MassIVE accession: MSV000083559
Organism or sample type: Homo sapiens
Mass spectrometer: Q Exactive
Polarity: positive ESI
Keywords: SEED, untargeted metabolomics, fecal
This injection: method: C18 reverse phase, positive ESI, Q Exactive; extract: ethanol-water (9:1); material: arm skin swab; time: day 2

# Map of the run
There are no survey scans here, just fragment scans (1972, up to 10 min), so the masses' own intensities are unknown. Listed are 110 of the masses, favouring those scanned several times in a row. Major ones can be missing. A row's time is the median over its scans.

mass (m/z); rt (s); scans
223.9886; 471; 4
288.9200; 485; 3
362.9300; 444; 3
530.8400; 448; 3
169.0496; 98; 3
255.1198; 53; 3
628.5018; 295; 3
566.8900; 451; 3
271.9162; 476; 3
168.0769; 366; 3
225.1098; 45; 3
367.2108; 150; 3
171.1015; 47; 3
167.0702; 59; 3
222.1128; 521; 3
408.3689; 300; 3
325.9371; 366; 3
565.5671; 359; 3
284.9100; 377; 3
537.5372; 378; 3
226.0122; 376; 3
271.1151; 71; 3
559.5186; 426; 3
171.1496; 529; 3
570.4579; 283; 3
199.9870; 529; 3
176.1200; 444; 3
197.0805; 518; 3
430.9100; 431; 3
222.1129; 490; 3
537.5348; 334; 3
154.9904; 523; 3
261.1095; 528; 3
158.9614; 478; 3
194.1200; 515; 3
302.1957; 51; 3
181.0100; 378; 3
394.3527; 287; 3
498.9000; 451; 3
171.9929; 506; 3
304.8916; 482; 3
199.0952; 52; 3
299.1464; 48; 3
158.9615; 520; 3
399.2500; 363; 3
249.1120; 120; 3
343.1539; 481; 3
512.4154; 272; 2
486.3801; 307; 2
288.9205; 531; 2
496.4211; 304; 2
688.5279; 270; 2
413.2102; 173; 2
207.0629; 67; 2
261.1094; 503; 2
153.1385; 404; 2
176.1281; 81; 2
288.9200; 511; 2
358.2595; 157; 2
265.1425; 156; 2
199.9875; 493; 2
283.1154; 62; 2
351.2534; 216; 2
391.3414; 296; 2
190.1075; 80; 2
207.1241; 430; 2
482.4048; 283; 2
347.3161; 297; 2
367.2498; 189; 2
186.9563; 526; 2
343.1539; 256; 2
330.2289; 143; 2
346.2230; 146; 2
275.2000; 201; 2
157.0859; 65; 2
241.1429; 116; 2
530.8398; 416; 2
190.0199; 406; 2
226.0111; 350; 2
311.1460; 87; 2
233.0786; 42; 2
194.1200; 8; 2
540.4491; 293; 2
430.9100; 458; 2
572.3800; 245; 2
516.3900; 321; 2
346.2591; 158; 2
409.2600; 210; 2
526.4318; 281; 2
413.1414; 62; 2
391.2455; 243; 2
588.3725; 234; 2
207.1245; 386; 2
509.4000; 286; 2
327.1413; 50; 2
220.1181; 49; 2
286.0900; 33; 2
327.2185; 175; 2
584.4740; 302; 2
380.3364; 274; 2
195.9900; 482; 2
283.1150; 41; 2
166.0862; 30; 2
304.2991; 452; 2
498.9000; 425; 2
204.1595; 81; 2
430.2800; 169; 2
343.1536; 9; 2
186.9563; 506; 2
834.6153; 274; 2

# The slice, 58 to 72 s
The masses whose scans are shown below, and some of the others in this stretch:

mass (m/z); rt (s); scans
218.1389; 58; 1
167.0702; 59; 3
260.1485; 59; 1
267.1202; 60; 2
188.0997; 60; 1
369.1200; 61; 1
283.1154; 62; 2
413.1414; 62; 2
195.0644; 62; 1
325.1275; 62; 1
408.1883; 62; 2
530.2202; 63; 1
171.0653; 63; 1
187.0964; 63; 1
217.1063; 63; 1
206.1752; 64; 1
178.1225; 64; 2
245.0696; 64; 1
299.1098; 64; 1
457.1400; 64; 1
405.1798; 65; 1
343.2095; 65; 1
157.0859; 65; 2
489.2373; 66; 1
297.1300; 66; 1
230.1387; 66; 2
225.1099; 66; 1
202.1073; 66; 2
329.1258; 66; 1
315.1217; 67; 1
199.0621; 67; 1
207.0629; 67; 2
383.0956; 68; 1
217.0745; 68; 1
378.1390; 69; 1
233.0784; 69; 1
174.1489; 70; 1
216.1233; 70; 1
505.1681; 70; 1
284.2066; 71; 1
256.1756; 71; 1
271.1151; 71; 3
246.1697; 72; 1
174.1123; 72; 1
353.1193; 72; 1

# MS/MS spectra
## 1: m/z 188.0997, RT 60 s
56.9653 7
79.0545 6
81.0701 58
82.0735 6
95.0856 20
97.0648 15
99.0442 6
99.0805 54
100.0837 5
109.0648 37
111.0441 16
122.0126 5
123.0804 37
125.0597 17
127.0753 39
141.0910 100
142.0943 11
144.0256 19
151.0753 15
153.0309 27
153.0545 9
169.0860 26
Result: Likely formula C9H14O4 ([M+H]+, ion C9H15O4+). What was isolated is the M+1 isotope of that ion. Estimated probability 0.91.

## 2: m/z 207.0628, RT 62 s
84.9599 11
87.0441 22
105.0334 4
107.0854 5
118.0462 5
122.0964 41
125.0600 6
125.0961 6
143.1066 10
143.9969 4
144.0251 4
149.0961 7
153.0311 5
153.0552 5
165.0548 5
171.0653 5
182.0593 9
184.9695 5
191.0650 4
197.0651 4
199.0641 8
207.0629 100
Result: Composition C9H12NaO4+; not identified further. Another ion of the same compound would help confirm this.

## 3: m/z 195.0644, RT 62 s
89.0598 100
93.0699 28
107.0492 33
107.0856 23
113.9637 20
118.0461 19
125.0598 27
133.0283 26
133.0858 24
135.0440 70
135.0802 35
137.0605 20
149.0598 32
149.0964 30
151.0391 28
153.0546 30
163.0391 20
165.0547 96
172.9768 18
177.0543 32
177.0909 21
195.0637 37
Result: Composition C10H11O4+; not identified further. Estimated probability 0.98.
Assigned peaks:
- 93.0699 C7H9+
- 107.0492 C7H7O+ (loss of C3H4O3)
- 107.0856 C8H11+ (loss of C2O4)
- 125.0598 C7H9O2+ (loss of C3H2O2)
- 133.0283 C8H5O2+ (loss of C2H6O2)
- 135.0440 C8H7O2+ (loss of C2H4O2)
- 137.0605 C8H9O2+ (loss of C2H2O2)
- 149.0598 C9H9O2+ (loss of CH2O2)
- 151.0391 C8H7O3+ (loss of C2H4O)
- 153.0546 C8H9O3+ (loss of C2H2O)
- 163.0391 C9H7O3+ (loss of CH4O)
- 165.0547 C9H9O3+ (loss of CH2O)
- 177.0543 C10H9O3+ (loss of H2O)
- 195.0637 precursor

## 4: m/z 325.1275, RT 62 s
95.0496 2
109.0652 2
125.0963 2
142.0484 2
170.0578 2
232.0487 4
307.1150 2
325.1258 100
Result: Best ion formula, uncertain: C14H22NaO7+. A better scan would help confirm this. Estimated probability 0.61.
Assigned peaks:
- 95.0496 C6H7O+
- 109.0652 C7H9O+
- 170.0578 C8H10O4+•
- 307.1150 C14H20NaO6+ (loss of H2O)
- 325.1258 precursor

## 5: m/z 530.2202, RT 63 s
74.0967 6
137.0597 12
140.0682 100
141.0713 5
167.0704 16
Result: Best ion formula, uncertain: C24H36NO12+. Another ion of the same compound would help confirm this. Some main peaks are unassigned, so the spectrum may be mixed.

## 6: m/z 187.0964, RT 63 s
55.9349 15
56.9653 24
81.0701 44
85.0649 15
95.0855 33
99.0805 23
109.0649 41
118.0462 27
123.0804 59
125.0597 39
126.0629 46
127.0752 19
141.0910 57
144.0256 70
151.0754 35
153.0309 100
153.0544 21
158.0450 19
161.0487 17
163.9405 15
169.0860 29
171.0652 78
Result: Likely formula C9H14O4 ([M+H]+, ion C9H15O4+). Estimated probability 0.92.
Assigned peaks:
- 81.0701 C6H9+
- 85.0649 C5H9O+
- 95.0855 C7H11+ (loss of C2H4O4)
- 99.0805 C6H11O+ (loss of C3H4O3)
- 109.0649 C7H9O+ (loss of C2H6O3)
- 125.0597 C7H9O2+ (loss of C2H6O2)
- 127.0752 C7H11O2+ (loss of C2H4O2)
- 141.0910 C8H13O2+ (loss of CH2O2)
- 151.0754 C9H11O2+ (loss of 2 H2O)
- 153.0544 C8H9O3+
- 169.0860 C9H13O3+ (loss of H2O)
- 171.0652 C8H11O4+ (loss of CH4)

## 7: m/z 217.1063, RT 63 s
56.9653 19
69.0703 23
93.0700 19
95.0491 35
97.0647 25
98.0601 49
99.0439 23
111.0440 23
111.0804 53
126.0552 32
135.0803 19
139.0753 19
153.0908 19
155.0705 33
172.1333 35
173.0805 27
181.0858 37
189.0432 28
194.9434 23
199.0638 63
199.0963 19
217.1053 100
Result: Losses from the precursor: H2O to 199.0963, 2 H2O to 181.0858, CH2O2 + H2O to 153.0908. Fragments with one fitting formula: 93.0700 C7H9+, 69.0703 C5H9+. Formula: undetermined. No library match.

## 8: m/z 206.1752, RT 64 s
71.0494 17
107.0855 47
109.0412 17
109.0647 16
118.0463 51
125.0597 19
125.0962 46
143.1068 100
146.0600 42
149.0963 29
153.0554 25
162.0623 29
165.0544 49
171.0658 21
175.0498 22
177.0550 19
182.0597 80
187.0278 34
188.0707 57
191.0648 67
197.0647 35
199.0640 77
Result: Likely formula C10H20O3 ([M+NH4]+, ion C10H24NO3+). Some main peaks are unassigned, so the spectrum may be mixed.

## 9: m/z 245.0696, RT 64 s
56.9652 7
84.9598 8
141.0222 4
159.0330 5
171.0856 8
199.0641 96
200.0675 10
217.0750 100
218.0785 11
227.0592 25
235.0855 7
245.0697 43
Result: Likely metal adduct ion. Estimated probability 0.85.

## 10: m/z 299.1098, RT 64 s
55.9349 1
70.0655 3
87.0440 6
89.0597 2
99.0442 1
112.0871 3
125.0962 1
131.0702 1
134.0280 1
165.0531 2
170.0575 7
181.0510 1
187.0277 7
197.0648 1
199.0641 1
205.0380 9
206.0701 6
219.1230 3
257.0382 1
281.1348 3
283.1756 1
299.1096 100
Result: Best ion formula, uncertain: C10H15N6O5+. Another ion of the same compound would help confirm this.

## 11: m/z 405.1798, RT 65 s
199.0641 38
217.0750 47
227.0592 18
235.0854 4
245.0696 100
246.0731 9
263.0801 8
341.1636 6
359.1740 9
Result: Candidate ion formulas, none certain: C16H29N4O6S+ 0.17. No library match.

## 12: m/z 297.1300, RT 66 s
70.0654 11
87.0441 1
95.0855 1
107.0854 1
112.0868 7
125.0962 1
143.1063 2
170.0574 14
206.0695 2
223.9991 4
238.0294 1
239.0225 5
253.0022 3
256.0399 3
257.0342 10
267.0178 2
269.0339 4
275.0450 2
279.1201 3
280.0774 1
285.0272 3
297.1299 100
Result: Losses from the precursor: H2O to 279.1201. Fragments with one fitting formula: 107.0854 C8H11+, 95.0855 C7H11+, 87.0441 C4H7O2+, 70.0654 C4H8N+. Commonly read as 70.0654 (proline immonium), though other structures fit. Formula: undetermined. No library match.

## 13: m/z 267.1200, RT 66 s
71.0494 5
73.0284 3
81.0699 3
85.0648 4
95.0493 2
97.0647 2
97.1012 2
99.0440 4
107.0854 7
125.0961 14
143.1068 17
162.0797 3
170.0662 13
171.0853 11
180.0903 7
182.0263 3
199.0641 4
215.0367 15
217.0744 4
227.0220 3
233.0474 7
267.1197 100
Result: Likely formula C12H20O5 ([M+Na]+, ion C12H20NaO5+).

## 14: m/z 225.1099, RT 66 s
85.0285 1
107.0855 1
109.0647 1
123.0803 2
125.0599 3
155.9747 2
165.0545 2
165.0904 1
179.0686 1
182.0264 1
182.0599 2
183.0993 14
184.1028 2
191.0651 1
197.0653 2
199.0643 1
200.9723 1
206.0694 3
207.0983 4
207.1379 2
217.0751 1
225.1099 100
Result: Likely formula C10H18O4 ([M+Na]+, ion C10H18NaO4+). A better scan would help confirm this. Estimated probability 0.78.
Assigned peaks:
- 85.0285 C4H5O2+
- 107.0855 C8H11+
- 109.0647 C7H9O+
- 125.0599 C7H9O2+
- 165.0904 C10H13O2+
- 179.0686 C8H12NaO3+ (loss of C2H6O)
- 183.0993 C8H16NaO3+ (loss of C2H2O)
- 207.0983 C10H16NaO3+ (loss of H2O)
- 225.1099 precursor

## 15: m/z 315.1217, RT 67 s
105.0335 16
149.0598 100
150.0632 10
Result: Likely Diethylene glycol dibenzoate, O=C(OCCOCCOC(=O)c1ccccc1)c1ccccc1 (C18H18O5, [M+H]+). Estimated probability 0.84.
Assigned peaks:
- 105.0335 C7H5O+ benzoyl
- 149.0598 C9H9O2+
Structure candidates for C18H18O5 [M+H]+, most likely first:
- Diethylene glycol dibenzoate, O=C(OCCOCCOC(=O)c1ccccc1)c1ccccc1 0.84
- something else 0.16

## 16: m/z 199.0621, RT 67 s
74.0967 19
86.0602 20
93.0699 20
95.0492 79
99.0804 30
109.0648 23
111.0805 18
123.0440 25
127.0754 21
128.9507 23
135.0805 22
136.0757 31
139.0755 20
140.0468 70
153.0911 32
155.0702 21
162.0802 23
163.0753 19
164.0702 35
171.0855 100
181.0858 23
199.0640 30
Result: Fragments with one fitting formula: 93.0699 C7H9+, 86.0602 C4H8NO+. Formula: undetermined. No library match.

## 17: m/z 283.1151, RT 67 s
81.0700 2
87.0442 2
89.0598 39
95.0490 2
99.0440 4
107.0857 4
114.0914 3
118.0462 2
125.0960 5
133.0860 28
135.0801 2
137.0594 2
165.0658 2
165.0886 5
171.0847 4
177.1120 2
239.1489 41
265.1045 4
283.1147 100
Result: Composition C12H20NaO6+; not identified further. A better scan would help confirm this. Estimated probability 0.94.
Assigned peaks:
- 81.0700 C6H9+
- 87.0442 C4H7O2+
- 89.0598 C4H9O2+
- 95.0490 C6H7O+
- 99.0440 C5H7O2+
- 107.0857 C8H11+
- 133.0860 C6H13O3+
- 135.0801 C9H11O+
- 137.0594 C8H9O2+
- 165.0886 C8H14NaO2+
- 177.1120 C8H17O4+
- 265.1045 C12H18NaO5+ (loss of H2O)
- 283.1147 precursor

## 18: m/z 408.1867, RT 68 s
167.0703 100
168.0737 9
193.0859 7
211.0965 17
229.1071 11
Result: Tentatively COc1cc(CC(O)CO)cc(OC)c1OC1OC(CO)C(O)C(O)C1O or a related isomer (C17H26O10, [M+NH4]+). Estimated probability 0.53.
Assigned peaks:
- 167.0703 C9H11O3+
- 193.0859 C11H13O3+
- 211.0965 C11H15O4+
- 229.1071 C11H17O5+

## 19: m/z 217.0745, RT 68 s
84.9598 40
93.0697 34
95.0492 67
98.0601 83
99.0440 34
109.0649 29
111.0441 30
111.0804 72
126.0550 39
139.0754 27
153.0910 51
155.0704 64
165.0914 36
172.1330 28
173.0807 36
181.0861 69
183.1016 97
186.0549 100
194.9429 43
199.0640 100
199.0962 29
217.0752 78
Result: Losses from the precursor: H2O to 199.0640. Fragments with one fitting formula: 93.0697 C7H9+. Formula: undetermined. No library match.

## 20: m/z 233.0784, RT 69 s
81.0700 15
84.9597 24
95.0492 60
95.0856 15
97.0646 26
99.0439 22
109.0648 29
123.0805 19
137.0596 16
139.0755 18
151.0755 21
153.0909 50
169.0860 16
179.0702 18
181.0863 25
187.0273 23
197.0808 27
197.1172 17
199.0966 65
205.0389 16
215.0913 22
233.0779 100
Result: Best ion formula, uncertain: C11H14NaO4+. A better scan would help confirm this. Estimated probability 0.87.
Assigned peaks:
- 81.0700 C6H9+
- 95.0492 C6H7O+
- 95.0856 C7H11+
- 97.0646 C6H9O+
- 99.0439 C5H7O2+
- 109.0648 C7H9O+
- 137.0596 C8H9O2+ (loss of C3H5NaO2)
- 139.0755 C8H11O2+ (loss of C3H3NaO2)
- 151.0755 C9H11O2+ (loss of C2H3NaO2)
- 153.0909 C9H13O2+ (loss of C2HNaO2)
- 169.0860 C9H13O3+ (loss of C2HNaO)
- 179.0702 C10H11O3+ (loss of CH3NaO)
- 181.0863 C10H13O3+ (loss of CHNaO)
- 197.0808 C10H13O4+ (loss of CHNa)
- 233.0779 precursor

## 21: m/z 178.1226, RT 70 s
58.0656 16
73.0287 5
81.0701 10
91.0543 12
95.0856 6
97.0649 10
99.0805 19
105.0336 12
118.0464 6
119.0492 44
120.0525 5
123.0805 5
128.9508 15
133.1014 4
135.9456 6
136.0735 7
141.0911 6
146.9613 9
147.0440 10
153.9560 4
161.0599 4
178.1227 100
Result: Tentatively trimethyl(phenacyl)azanium, C[N+](C)(C)CC(=O)c1ccccc1 or a related isomer (C11H16NO, [M]+). Estimated probability 0.50.
Assigned peaks:
- 58.0656 C3H8N+
- 81.0701 C6H9+ (loss of C5H7NO)
- 91.0543 C7H7+ (loss of C4H9NO)
- 95.0856 C7H11+ (loss of C4H5NO)
- 97.0649 C6H9O+ (loss of C5H7N)
- 99.0805 C6H11O+ (loss of C5H5N)
- 105.0336 C7H5O+ (loss of C4H11N)
- 119.0492 C8H7O+ (loss of C3H9N)
- 133.1014 C10H13+ (loss of CH3NO)
- 178.1227 precursor
Structure candidates for C11H16NO [M]+, most likely first:
- trimethyl(phenacyl)azanium, C[N+](C)(C)CC(=O)c1ccccc1 0.48
- something else 0.52

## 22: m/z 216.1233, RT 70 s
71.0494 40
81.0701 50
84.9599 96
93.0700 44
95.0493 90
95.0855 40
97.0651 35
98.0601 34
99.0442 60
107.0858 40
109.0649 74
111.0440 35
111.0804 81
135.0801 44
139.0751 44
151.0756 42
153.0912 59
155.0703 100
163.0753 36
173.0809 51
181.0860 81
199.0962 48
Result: Best ion formula, uncertain: C10H18NO4+. Estimated probability 0.81.
Assigned peaks:
- 71.0494 C4H7O+
- 81.0701 C6H9+
- 93.0700 C7H9+
- 95.0493 C6H7O+
- 95.0855 C7H11+
- 97.0651 C6H9O+
- 99.0442 C5H7O2+
- 107.0858 C8H11+
- 109.0649 C7H9O+
- 111.0440 C6H7O2+
- 111.0804 C7H11O+
- 135.0801 C9H11O+
- 139.0751 C8H11O2+ (loss of C2H7NO2)
- 151.0756 C9H11O2+
- 153.0912 C9H13O2+ (loss of CH5NO2)
- 155.0703 C8H11O3+ (loss of C2H7NO)
- 163.0753 C10H11O2+ (loss of 2 H2O + NH3)
- 173.0809 C8H13O4+ (loss of C2H5N)
- 181.0860 C10H13O3+ (loss of H2O + NH3)
- 199.0962 C10H15O4+ (loss of NH3)

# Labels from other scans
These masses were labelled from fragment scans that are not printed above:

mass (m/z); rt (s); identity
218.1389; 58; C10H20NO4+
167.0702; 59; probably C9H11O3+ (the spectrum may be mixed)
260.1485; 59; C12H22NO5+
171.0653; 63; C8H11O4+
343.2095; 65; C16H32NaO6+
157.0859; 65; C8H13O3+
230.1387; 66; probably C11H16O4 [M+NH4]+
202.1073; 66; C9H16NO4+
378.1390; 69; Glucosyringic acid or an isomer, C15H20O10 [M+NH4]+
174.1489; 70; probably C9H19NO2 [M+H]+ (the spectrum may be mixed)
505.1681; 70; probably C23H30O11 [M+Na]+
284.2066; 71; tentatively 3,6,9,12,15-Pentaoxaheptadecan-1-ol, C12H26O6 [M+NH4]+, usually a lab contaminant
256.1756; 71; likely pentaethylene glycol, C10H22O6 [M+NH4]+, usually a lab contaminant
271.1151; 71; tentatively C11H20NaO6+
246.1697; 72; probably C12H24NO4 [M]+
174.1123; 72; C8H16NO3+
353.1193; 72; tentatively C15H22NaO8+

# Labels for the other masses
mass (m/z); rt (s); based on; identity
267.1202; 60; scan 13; probably C12H20O5 [M+Na]+
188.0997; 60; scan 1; perhaps an isotope peak of C9H15O4+
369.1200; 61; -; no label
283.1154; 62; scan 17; probably C12H20NaO6+
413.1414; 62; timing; probably [M+Na]+ of the molecule that gives 408.1883 (tentatively COc1cc(CC(O)CO)cc(OC)c1OC1OC(CO)C(O)C(O)C1O or an isomer)
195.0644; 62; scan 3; C10H11O4+
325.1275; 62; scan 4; tentatively C14H22NaO7+
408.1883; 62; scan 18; tentatively COc1cc(CC(O)CO)cc(OC)c1OC1OC(CO)C(O)C(O)C1O or an isomer, C17H26O10 [M+NH4]+
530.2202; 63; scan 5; tentatively C24H36NO12+ (the spectrum may be mixed)
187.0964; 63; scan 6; probably C9H14O4 [M+H]+
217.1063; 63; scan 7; no label
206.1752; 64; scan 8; probably C10H20O3 [M+NH4]+ (the spectrum may be mixed)
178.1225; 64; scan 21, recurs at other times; tentatively trimethyl(phenacyl)azanium or an isomer, C11H16NO [M]+ (perhaps background, or a peak's tail)
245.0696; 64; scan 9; probably a metal adduct ion
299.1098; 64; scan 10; tentatively C10H15N6O5+
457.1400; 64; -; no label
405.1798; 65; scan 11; no label
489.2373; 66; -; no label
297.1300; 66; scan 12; no label
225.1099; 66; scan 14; probably C10H18O4 [M+Na]+
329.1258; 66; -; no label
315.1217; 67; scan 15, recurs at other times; likely Diethylene glycol dibenzoate, C18H18O5 [M+H]+, usually a lab contaminant (perhaps background, or a peak's tail)
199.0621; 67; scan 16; no label
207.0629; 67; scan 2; probably C9H12NaO4+
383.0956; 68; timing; probably [M+Na]+ of the molecule that gives 378.1390 (Glucosyringic acid or an isomer)
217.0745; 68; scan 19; no label
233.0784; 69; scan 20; tentatively C11H14NaO4+
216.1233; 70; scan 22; tentatively C10H18NO4+

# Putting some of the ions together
- At 62 s, 2 masses probably come from one molecule, tentatively COc1cc(CC(O)CO)cc(OC)c1OC1OC(CO)C(O)C(O)C1O or an isomer (C17H26O10): 408.1883 [M+NH4]+ and 413.1414 [M+Na]+.
- At 69 s, 2 masses probably come from one molecule, Glucosyringic acid or an isomer (C15H20O10): 378.1390 [M+NH4]+ and 383.0956 [M+Na]+.